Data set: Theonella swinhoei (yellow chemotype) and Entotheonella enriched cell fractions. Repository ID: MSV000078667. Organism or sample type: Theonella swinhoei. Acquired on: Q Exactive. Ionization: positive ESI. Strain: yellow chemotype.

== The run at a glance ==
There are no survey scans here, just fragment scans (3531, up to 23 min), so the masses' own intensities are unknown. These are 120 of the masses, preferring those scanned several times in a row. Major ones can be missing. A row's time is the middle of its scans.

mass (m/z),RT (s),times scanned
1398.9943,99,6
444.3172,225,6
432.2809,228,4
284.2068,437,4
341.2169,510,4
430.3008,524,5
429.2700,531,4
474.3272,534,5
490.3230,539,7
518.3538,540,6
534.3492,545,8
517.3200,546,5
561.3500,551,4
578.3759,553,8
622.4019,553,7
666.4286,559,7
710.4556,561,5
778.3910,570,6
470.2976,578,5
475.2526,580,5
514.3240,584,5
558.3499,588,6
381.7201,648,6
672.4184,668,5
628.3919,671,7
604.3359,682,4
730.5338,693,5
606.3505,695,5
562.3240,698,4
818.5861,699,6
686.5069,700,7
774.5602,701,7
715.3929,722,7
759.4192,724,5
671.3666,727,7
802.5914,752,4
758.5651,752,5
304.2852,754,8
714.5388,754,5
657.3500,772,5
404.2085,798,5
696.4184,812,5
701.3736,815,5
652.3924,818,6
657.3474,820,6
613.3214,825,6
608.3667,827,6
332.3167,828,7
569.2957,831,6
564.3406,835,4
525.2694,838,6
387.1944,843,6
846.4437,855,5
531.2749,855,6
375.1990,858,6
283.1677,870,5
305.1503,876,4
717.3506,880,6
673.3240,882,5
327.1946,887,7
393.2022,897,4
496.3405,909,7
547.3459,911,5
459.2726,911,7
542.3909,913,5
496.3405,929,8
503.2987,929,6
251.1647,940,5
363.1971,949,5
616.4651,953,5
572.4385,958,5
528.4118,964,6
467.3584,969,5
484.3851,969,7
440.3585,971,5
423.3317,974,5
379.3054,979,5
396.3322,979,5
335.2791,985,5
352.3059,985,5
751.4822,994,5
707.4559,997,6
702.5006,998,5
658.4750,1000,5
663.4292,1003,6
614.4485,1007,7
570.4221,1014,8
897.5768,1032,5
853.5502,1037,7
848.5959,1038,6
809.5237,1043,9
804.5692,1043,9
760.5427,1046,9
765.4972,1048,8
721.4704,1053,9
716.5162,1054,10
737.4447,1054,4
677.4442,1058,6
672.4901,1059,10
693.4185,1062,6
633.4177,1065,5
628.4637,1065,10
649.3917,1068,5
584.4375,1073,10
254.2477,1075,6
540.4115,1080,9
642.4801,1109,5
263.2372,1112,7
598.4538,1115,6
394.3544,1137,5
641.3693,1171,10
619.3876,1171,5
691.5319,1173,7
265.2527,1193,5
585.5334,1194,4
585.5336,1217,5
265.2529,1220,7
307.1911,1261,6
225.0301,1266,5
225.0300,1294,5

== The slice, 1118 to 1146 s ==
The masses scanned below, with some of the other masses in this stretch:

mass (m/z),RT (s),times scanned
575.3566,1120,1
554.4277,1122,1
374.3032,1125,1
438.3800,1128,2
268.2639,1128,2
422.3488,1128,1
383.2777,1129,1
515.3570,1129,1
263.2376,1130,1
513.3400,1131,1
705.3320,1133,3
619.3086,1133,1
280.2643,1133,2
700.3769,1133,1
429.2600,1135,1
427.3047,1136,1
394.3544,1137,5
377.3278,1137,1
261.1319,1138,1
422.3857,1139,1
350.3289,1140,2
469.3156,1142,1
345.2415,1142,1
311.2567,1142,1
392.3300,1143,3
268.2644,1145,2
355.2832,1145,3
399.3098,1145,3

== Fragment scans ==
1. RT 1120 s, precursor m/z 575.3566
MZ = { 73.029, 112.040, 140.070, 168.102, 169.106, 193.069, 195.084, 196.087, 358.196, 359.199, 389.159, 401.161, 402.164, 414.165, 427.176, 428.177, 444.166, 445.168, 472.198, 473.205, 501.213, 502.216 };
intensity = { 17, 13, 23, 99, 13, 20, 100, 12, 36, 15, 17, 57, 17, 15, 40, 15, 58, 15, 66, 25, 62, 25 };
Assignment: Ion formula probably C28H56KO9+. Another ion of the same compound would help confirm this. Much of the strong signal is not assigned to this ion.

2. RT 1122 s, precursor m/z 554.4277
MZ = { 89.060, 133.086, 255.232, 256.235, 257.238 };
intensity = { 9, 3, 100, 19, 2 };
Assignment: [M+NH4]+ of C28H56O9; probably CCCCCCCCCCCCCC(=O)OCCOCCOCCOCCOCCOCCOCCO or a near isomer. Estimated probability 0.74.
Peak assignments:
89.060 C4H9O2+
255.232 C16H31O2+

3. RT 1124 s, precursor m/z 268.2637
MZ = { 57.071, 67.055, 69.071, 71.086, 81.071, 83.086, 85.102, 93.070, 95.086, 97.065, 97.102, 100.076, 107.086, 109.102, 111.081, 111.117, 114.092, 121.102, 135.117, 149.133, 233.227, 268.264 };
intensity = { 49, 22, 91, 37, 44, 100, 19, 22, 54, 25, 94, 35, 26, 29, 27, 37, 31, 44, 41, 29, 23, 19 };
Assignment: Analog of FA 18:1 amide; mass difference -14.0157, -CH2. Likely C17H33NO, observed as [M+H]+. Suggests one CH2 fewer (demethylated form or lower homolog).
Peak assignments:
57.071 C4H9+
67.055 C5H7+
69.071 C5H9+
71.086 C5H11+
81.071 C6H9+
83.086 C6H11+
85.102 C6H13+
93.070 C7H9+
95.086 C7H11+
97.065 C6H9O+
97.102 C7H13+
100.076 C5H10NO+
107.086 C8H11+
109.102 C8H13+
111.081 C7H11O+
111.117 C8H15+
114.092 C6H12NO+
121.102 C9H13+
135.117 C10H15+
233.227 C17H29+ loss of H2O + NH3
268.264 C17H34NO+ (precursor)

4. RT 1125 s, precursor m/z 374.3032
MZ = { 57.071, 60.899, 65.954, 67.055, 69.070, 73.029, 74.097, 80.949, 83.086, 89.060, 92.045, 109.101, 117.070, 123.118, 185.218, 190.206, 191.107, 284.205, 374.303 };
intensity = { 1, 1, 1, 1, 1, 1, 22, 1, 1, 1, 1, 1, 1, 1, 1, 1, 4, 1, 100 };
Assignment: Small ions: 123.118 C9H15+, 89.060 C4H9O2+, 74.097 C4H12N+, 57.071 C4H9+.

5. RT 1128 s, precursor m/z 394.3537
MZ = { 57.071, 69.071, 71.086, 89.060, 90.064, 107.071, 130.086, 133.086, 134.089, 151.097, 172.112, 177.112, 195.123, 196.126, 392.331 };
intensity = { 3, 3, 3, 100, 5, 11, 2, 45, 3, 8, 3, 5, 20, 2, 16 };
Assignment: Ion C21H48NO5+, likely [M+NH4]+ of C21H44O5; structure open. Estimated probability 0.96.
Peak assignments:
107.071 C4H11O3+
151.097 C6H15O4+
195.123 C8H19O5+
Structure candidates for C21H44O5 [M+NH4]+, most likely first:
2-[2-[2-(2-tridecoxyethoxy)ethoxy]ethoxy]ethanol, CCCCCCCCCCCCCOCCOCCOCCOCCO (13%)
2-[2-[2-(2-tridecan-7-yloxyethoxy)ethoxy]ethoxy]ethanol, CCCCCCC(CCCCCC)OCCOCCOCCOCCO (6%)
CCCCCCCCCCCC(C)OCCOCCOCCOCCO (in silico) (4%)
none of these (77%)

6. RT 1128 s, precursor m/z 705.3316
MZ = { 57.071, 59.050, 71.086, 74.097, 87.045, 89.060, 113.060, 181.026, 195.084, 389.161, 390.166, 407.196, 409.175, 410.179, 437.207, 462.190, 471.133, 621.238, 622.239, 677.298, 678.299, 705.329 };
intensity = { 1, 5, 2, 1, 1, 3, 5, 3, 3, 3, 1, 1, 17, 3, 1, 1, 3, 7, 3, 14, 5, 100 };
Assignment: Small ions: 113.060 C6H9O2+, 89.060 C4H9O2+, 87.045 C4H7O2+, 74.097 C4H12N+, 71.086 C5H11+, 59.050 C3H7O+, 57.071 C4H9+.

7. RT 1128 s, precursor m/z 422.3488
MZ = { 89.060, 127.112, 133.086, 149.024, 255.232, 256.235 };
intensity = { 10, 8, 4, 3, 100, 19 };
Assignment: Ion formula probably C22H48NO6+. Much of the strong signal is not assigned to this ion.

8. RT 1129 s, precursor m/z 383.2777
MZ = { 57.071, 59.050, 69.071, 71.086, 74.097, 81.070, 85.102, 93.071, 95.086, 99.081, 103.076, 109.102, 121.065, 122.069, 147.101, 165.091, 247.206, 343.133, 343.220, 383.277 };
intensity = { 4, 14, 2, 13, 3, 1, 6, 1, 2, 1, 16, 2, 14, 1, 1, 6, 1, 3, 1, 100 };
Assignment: Small ions: 109.102 C8H13+, 103.076 C5H11O2+, 95.086 C7H11+, 85.102 C6H13+, 81.070 C6H9+, 74.097 C4H12N+, 71.086 C5H11+, 69.071 C5H9+, 59.050 C3H7O+, 57.071 C4H9+.

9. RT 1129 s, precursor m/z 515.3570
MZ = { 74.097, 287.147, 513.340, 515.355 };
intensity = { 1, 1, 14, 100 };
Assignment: Ion formula probably C26H52NaO8+. Another ion of the same compound would help confirm this.

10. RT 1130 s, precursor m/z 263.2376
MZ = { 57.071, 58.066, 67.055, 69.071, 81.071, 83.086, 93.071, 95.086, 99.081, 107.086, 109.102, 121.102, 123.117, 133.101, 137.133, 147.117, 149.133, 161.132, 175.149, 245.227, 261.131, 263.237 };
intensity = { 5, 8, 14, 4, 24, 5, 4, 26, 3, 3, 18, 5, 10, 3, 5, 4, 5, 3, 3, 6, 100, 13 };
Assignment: Ion formula probably C18H31O+. This scan alone may not settle the call.

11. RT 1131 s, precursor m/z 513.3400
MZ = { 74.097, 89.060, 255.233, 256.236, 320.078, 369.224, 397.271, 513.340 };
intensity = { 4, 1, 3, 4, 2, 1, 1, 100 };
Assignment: Ion formula probably C26H50NaO8+. Another ion of the same compound would help confirm this.

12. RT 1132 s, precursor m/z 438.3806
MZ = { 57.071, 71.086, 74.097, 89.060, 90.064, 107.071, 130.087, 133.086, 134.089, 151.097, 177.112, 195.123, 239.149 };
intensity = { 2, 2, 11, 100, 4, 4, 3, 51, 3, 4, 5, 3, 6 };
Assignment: Ion C23H52NO6+, likely [M+NH4]+ of C23H48O6; structure open. Estimated probability 0.93.
Peak assignments:
151.097 C6H15O4+
239.149 C10H23O6+
Structure candidates for C23H48O6 [M+NH4]+, most likely first:
2-[2-[2-[2-(2-tridecoxyethoxy)ethoxy]ethoxy]ethoxy]ethanol, CCCCCCCCCCCCCOCCOCCOCCOCCOCCO (28%)
none of these (72%)

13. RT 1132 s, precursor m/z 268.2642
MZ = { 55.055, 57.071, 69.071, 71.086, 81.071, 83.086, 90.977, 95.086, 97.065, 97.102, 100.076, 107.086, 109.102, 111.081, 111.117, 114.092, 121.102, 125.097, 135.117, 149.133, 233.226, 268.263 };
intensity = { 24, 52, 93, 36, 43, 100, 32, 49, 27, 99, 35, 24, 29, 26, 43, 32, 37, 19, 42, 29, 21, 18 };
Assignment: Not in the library, but it fragments like FA 18:1 amide offset by -14.0157 = -CH2. So [M+H]+ of C17H33NO. Suggests one CH2 fewer (demethylated form or lower homolog).
Peak assignments:
55.055 C4H7+
57.071 C4H9+
69.071 C5H9+
71.086 C5H11+
81.071 C6H9+
83.086 C6H11+
95.086 C7H11+
97.065 C6H9O+
97.102 C7H13+
100.076 C5H10NO+
107.086 C8H11+
109.102 C8H13+
111.081 C7H11O+
111.117 C8H15+
114.092 C6H12NO+
121.102 C9H13+
125.097 C8H13O+
135.117 C10H15+
233.226 C17H29+ loss of H2O + NH3
268.263 C17H34NO+ (precursor)

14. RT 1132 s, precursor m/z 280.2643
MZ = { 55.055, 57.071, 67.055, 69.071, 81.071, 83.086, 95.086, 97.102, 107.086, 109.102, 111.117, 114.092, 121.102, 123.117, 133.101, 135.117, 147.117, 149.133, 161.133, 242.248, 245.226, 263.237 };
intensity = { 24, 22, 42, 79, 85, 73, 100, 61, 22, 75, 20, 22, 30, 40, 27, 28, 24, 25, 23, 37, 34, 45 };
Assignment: A weak lead: FA 18:2 amide, C18H33NO, [M+H]+. Estimated probability 0.55.
Peak assignments:
55.055 C4H7+
57.071 C4H9+
67.055 C5H7+
69.071 C5H9+
81.071 C6H9+
83.086 C6H11+
95.086 C7H11+
97.102 C7H13+
107.086 C8H11+
109.102 C8H13+
111.117 C8H15+
114.092 C6H12NO+
121.102 C9H13+
123.117 C9H15+
135.117 C10H15+
147.117 C11H15+
149.133 C11H17+
242.248 C15H32NO+ loss of C3H2
245.226 C18H29+ loss of H2O + NH3
263.237 C18H31O+ loss of NH3

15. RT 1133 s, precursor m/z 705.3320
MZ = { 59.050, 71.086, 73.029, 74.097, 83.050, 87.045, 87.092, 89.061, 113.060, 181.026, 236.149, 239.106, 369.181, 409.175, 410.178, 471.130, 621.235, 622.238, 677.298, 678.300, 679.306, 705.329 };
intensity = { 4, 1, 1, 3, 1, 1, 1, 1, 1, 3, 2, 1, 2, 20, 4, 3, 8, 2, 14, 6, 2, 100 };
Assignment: Small ions: 87.092 C4H11N2+, 74.097 C4H12N+, 59.050 C3H7O+.

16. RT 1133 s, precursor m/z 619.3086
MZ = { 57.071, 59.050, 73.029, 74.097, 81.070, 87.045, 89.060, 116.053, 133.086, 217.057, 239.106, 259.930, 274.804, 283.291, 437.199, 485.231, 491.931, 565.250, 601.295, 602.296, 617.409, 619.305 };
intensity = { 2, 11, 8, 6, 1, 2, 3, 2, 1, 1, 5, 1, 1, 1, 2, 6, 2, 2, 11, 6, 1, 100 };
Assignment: Small ions: 89.060 C4H9O2+, 87.045 C4H7O2+, 81.070 C6H9+, 74.097 C4H12N+, 73.029 C3H5O2+, 59.050 C3H7O+, 57.071 C4H9+.

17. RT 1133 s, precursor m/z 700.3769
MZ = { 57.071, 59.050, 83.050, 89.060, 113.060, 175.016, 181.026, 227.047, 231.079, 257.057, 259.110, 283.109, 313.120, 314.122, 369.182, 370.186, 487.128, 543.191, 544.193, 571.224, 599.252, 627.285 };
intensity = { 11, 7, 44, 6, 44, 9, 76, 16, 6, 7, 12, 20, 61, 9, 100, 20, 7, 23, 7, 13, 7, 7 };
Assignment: Small ions: 89.060 C4H9O2+, 83.050 C5H7O+, 59.050 C3H7O+, 57.071 C4H9+.

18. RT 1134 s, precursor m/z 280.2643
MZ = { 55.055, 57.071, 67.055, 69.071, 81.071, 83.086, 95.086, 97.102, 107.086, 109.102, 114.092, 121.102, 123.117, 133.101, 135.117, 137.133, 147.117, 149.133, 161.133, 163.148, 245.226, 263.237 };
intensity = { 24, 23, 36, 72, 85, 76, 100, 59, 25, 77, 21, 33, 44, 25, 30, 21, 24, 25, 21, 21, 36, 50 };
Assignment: A weak lead: FA 18:2 amide, C18H33NO, [M+H]+. Estimated probability 0.55.
Peak assignments:
55.055 C4H7+
57.071 C4H9+
67.055 C5H7+
69.071 C5H9+
81.071 C6H9+
83.086 C6H11+
95.086 C7H11+
97.102 C7H13+
107.086 C8H11+
109.102 C8H13+
114.092 C6H12NO+
121.102 C9H13+
123.117 C9H15+
135.117 C10H15+
137.133 C10H17+
147.117 C11H15+
149.133 C11H17+
163.148 C12H19+
245.226 C18H29+ loss of H2O + NH3
263.237 C18H31O+ loss of NH3

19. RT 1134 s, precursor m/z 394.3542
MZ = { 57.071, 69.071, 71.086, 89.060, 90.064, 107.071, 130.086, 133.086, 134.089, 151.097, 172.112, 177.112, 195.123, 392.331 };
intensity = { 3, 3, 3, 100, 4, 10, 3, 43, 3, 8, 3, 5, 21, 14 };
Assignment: Ion C21H48NO5+, likely [M+NH4]+ of C21H44O5; structure open. Estimated probability 0.96.
Peak assignments:
107.071 C4H11O3+
151.097 C6H15O4+
195.123 C8H19O5+
Structure candidates for C21H44O5 [M+NH4]+, most likely first:
2-[2-[2-(2-tridecoxyethoxy)ethoxy]ethoxy]ethanol, CCCCCCCCCCCCCOCCOCCOCCOCCO (13%)
2-[2-[2-(2-tridecan-7-yloxyethoxy)ethoxy]ethoxy]ethanol, CCCCCCC(CCCCCC)OCCOCCOCCOCCO (6%)
CCCCCCCCCCCC(C)OCCOCCOCCOCCO (in silico) (4%)
none of these (77%)

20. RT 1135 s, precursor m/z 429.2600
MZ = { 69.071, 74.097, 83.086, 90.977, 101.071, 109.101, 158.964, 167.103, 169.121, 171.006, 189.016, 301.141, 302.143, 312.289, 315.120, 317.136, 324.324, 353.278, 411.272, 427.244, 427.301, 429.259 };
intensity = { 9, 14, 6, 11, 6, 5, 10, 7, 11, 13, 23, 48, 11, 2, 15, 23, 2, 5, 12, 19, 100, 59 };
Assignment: Small ions: 109.101 C8H13+, 101.071 C4H9N2O+, 83.086 C6H11+, 74.097 C4H12N+, 69.071 C5H9+.

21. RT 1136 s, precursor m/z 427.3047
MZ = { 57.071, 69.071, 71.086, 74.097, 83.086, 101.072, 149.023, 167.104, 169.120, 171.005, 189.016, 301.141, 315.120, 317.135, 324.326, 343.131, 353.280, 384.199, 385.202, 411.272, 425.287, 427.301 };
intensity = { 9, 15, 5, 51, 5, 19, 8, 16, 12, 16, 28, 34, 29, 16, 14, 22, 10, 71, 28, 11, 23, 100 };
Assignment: Small ions: 101.072 C4H9N2O+, 83.086 C6H11+, 74.097 C4H12N+, 71.086 C5H11+, 69.071 C5H9+, 57.071 C4H9+.

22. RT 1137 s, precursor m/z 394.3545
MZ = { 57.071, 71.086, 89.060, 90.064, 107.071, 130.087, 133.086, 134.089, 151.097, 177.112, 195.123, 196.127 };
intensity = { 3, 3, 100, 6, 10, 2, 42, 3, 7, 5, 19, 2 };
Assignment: Ion C21H48NO5+, likely [M+NH4]+ of C21H44O5; structure open. Estimated probability 0.97. Likely class: Organooxygen compounds.
Peak assignments:
107.071 C4H11O3+
151.097 C6H15O4+
195.123 C8H19O5+
Structure candidates for C21H44O5 [M+NH4]+, most likely first:
2-[2-[2-(2-tridecoxyethoxy)ethoxy]ethoxy]ethanol, CCCCCCCCCCCCCOCCOCCOCCOCCO (13%)
2-[2-[2-(2-tridecan-7-yloxyethoxy)ethoxy]ethoxy]ethanol, CCCCCCC(CCCCCC)OCCOCCOCCOCCO (6%)
CCCCCCCCCCCC(C)OCCOCCOCCOCCO (in silico) (4%)
none of these (77%)

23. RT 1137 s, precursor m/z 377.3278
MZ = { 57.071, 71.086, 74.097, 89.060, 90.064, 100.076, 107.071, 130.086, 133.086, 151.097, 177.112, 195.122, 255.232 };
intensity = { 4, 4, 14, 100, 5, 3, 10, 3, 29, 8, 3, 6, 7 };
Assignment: Appears at about the same time as scan 5, and together they fit one molecule, C21H44O5, as [M+NH4]+ there and [M+H]+ here. [M+H]+ of C21H44O5; a weak lead is 2-[2-[2-(2-tridecoxyethoxy)ethoxy]ethoxy]ethanol, CCCCCCCCCCCCCOCCOCCOCCOCCO or something close to it. Estimated probability 0.58. Likely class: Organooxygen compounds.
Peak assignments:
57.071 C4H9+
107.071 C4H11O3+
151.097 C6H15O4+

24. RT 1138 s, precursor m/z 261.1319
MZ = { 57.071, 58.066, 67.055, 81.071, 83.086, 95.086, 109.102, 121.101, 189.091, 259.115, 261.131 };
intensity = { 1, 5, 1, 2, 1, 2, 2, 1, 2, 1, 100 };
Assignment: Small ions: 121.101 C9H13+, 109.102 C8H13+, 95.086 C7H11+, 83.086 C6H11+, 81.071 C6H9+, 67.055 C5H7+, 58.066 C3H8N+, 57.071 C4H9+.

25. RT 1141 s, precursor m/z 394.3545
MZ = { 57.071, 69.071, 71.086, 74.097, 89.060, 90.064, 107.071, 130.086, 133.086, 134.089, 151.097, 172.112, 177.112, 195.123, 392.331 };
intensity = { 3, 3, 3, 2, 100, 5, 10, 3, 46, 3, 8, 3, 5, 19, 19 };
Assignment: Comes out with scan 23, and together they fit one molecule, C21H44O5, as [M+H]+ there and [M+NH4]+ here. That would make the ion C21H48NO5+.
Peak assignments:
107.071 C4H11O3+
151.097 C6H15O4+
195.123 C8H19O5+
Structure candidates for C21H44O5 [M+NH4]+, most likely first:
2-[2-[2-(2-tridecoxyethoxy)ethoxy]ethoxy]ethanol, CCCCCCCCCCCCCOCCOCCOCCOCCO (12%)
2-[2-[2-(2-tridecan-7-yloxyethoxy)ethoxy]ethoxy]ethanol, CCCCCCC(CCCCCC)OCCOCCOCCOCCO (6%)
CCCCCCCCCCCC(C)OCCOCCOCCOCCO (in silico) (4%)
none of these (78%)

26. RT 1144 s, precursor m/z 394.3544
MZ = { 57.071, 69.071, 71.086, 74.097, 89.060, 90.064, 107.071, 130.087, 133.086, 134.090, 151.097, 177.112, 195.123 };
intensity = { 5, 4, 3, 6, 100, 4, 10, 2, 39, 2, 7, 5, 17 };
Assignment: Comes out with scan 23, and the two masses fit one molecule, C21H44O5, as [M+H]+ there and [M+NH4]+ here. The ion is then C21H48NO5+.
Peak assignments:
57.071 C4H9+
69.071 C5H9+
107.071 C4H11O3+
151.097 C6H15O4+
195.123 C8H19O5+
Structure candidates for C21H44O5 [M+NH4]+, most likely first:
2-[2-[2-(2-tridecoxyethoxy)ethoxy]ethoxy]ethanol, CCCCCCCCCCCCCOCCOCCOCCOCCO (13%)
2-[2-[2-(2-tridecan-7-yloxyethoxy)ethoxy]ethoxy]ethanol, CCCCCCC(CCCCCC)OCCOCCOCCOCCO (6%)
CCCCCCCCCCCC(C)OCCOCCOCCOCCO (in silico) (4%)
none of these (77%)

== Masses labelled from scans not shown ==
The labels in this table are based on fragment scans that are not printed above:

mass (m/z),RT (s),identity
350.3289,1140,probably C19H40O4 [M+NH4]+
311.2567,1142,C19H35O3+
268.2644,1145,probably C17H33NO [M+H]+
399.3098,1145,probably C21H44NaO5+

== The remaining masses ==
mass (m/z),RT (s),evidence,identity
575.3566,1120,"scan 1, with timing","probably [M+K]+ of the molecule that gives 554.4277 (likely CCCCCCCCCCCCCC(=O)OCCOCCOCCOCCOCCOCCOCCO or an isomer), usually a lab contaminant"
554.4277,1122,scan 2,"likely CCCCCCCCCCCCCC(=O)OCCOCCOCCOCCOCCOCCOCCO or an isomer, C28H56O9 [M+NH4]+, usually a lab contaminant"
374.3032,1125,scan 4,unlabelled
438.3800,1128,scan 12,probably C23H48O6 [M+NH4]+
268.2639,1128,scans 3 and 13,probably C17H33NO [M+H]+
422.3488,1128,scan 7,tentatively C22H48NO6+ (the spectrum may be mixed)
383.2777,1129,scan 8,unlabelled
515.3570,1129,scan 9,"tentatively C26H52NaO8+, in a PEG-type series, so probably a contaminant"
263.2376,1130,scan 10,tentatively C18H31O+
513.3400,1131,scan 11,tentatively C26H50NaO8+
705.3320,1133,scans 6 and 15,unlabelled
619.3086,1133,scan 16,unlabelled
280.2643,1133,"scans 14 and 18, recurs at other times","tentatively FA 18:2 amide, C18H33NO [M+H]+ (perhaps background, or a peak's tail)"
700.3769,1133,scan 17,unlabelled
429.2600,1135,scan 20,unlabelled
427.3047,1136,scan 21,unlabelled
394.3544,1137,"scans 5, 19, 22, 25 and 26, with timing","probably [M+NH4]+ of the molecule that gives 377.3278 (C21H44O5), usually a lab contaminant"
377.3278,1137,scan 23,"tentatively 2-[2-[2-(2-tridecoxyethoxy)ethoxy]ethoxy]ethanol or an isomer, C21H44O5 [M+H]+, usually a lab contaminant"
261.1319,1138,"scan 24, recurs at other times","unlabelled (perhaps background, or a peak's tail)"
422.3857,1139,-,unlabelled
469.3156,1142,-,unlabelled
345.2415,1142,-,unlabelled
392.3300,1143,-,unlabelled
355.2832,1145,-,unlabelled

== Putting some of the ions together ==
- At 1122 s, 2 masses probably come from one molecule, likely CCCCCCCCCCCCCC(=O)OCCOCCOCCOCCOCCOCCOCCO or an isomer (C28H56O9), usually a lab contaminant: 554.4277 [M+NH4]+ and 575.3566 [M+K]+.
- At 1137 s, 2 masses probably come from one molecule, tentatively 2-[2-[2-(2-tridecoxyethoxy)ethoxy]ethoxy]ethanol or an isomer (C21H44O5), usually a lab contaminant: 377.3278 [M+H]+ and 394.3544 [M+NH4]+.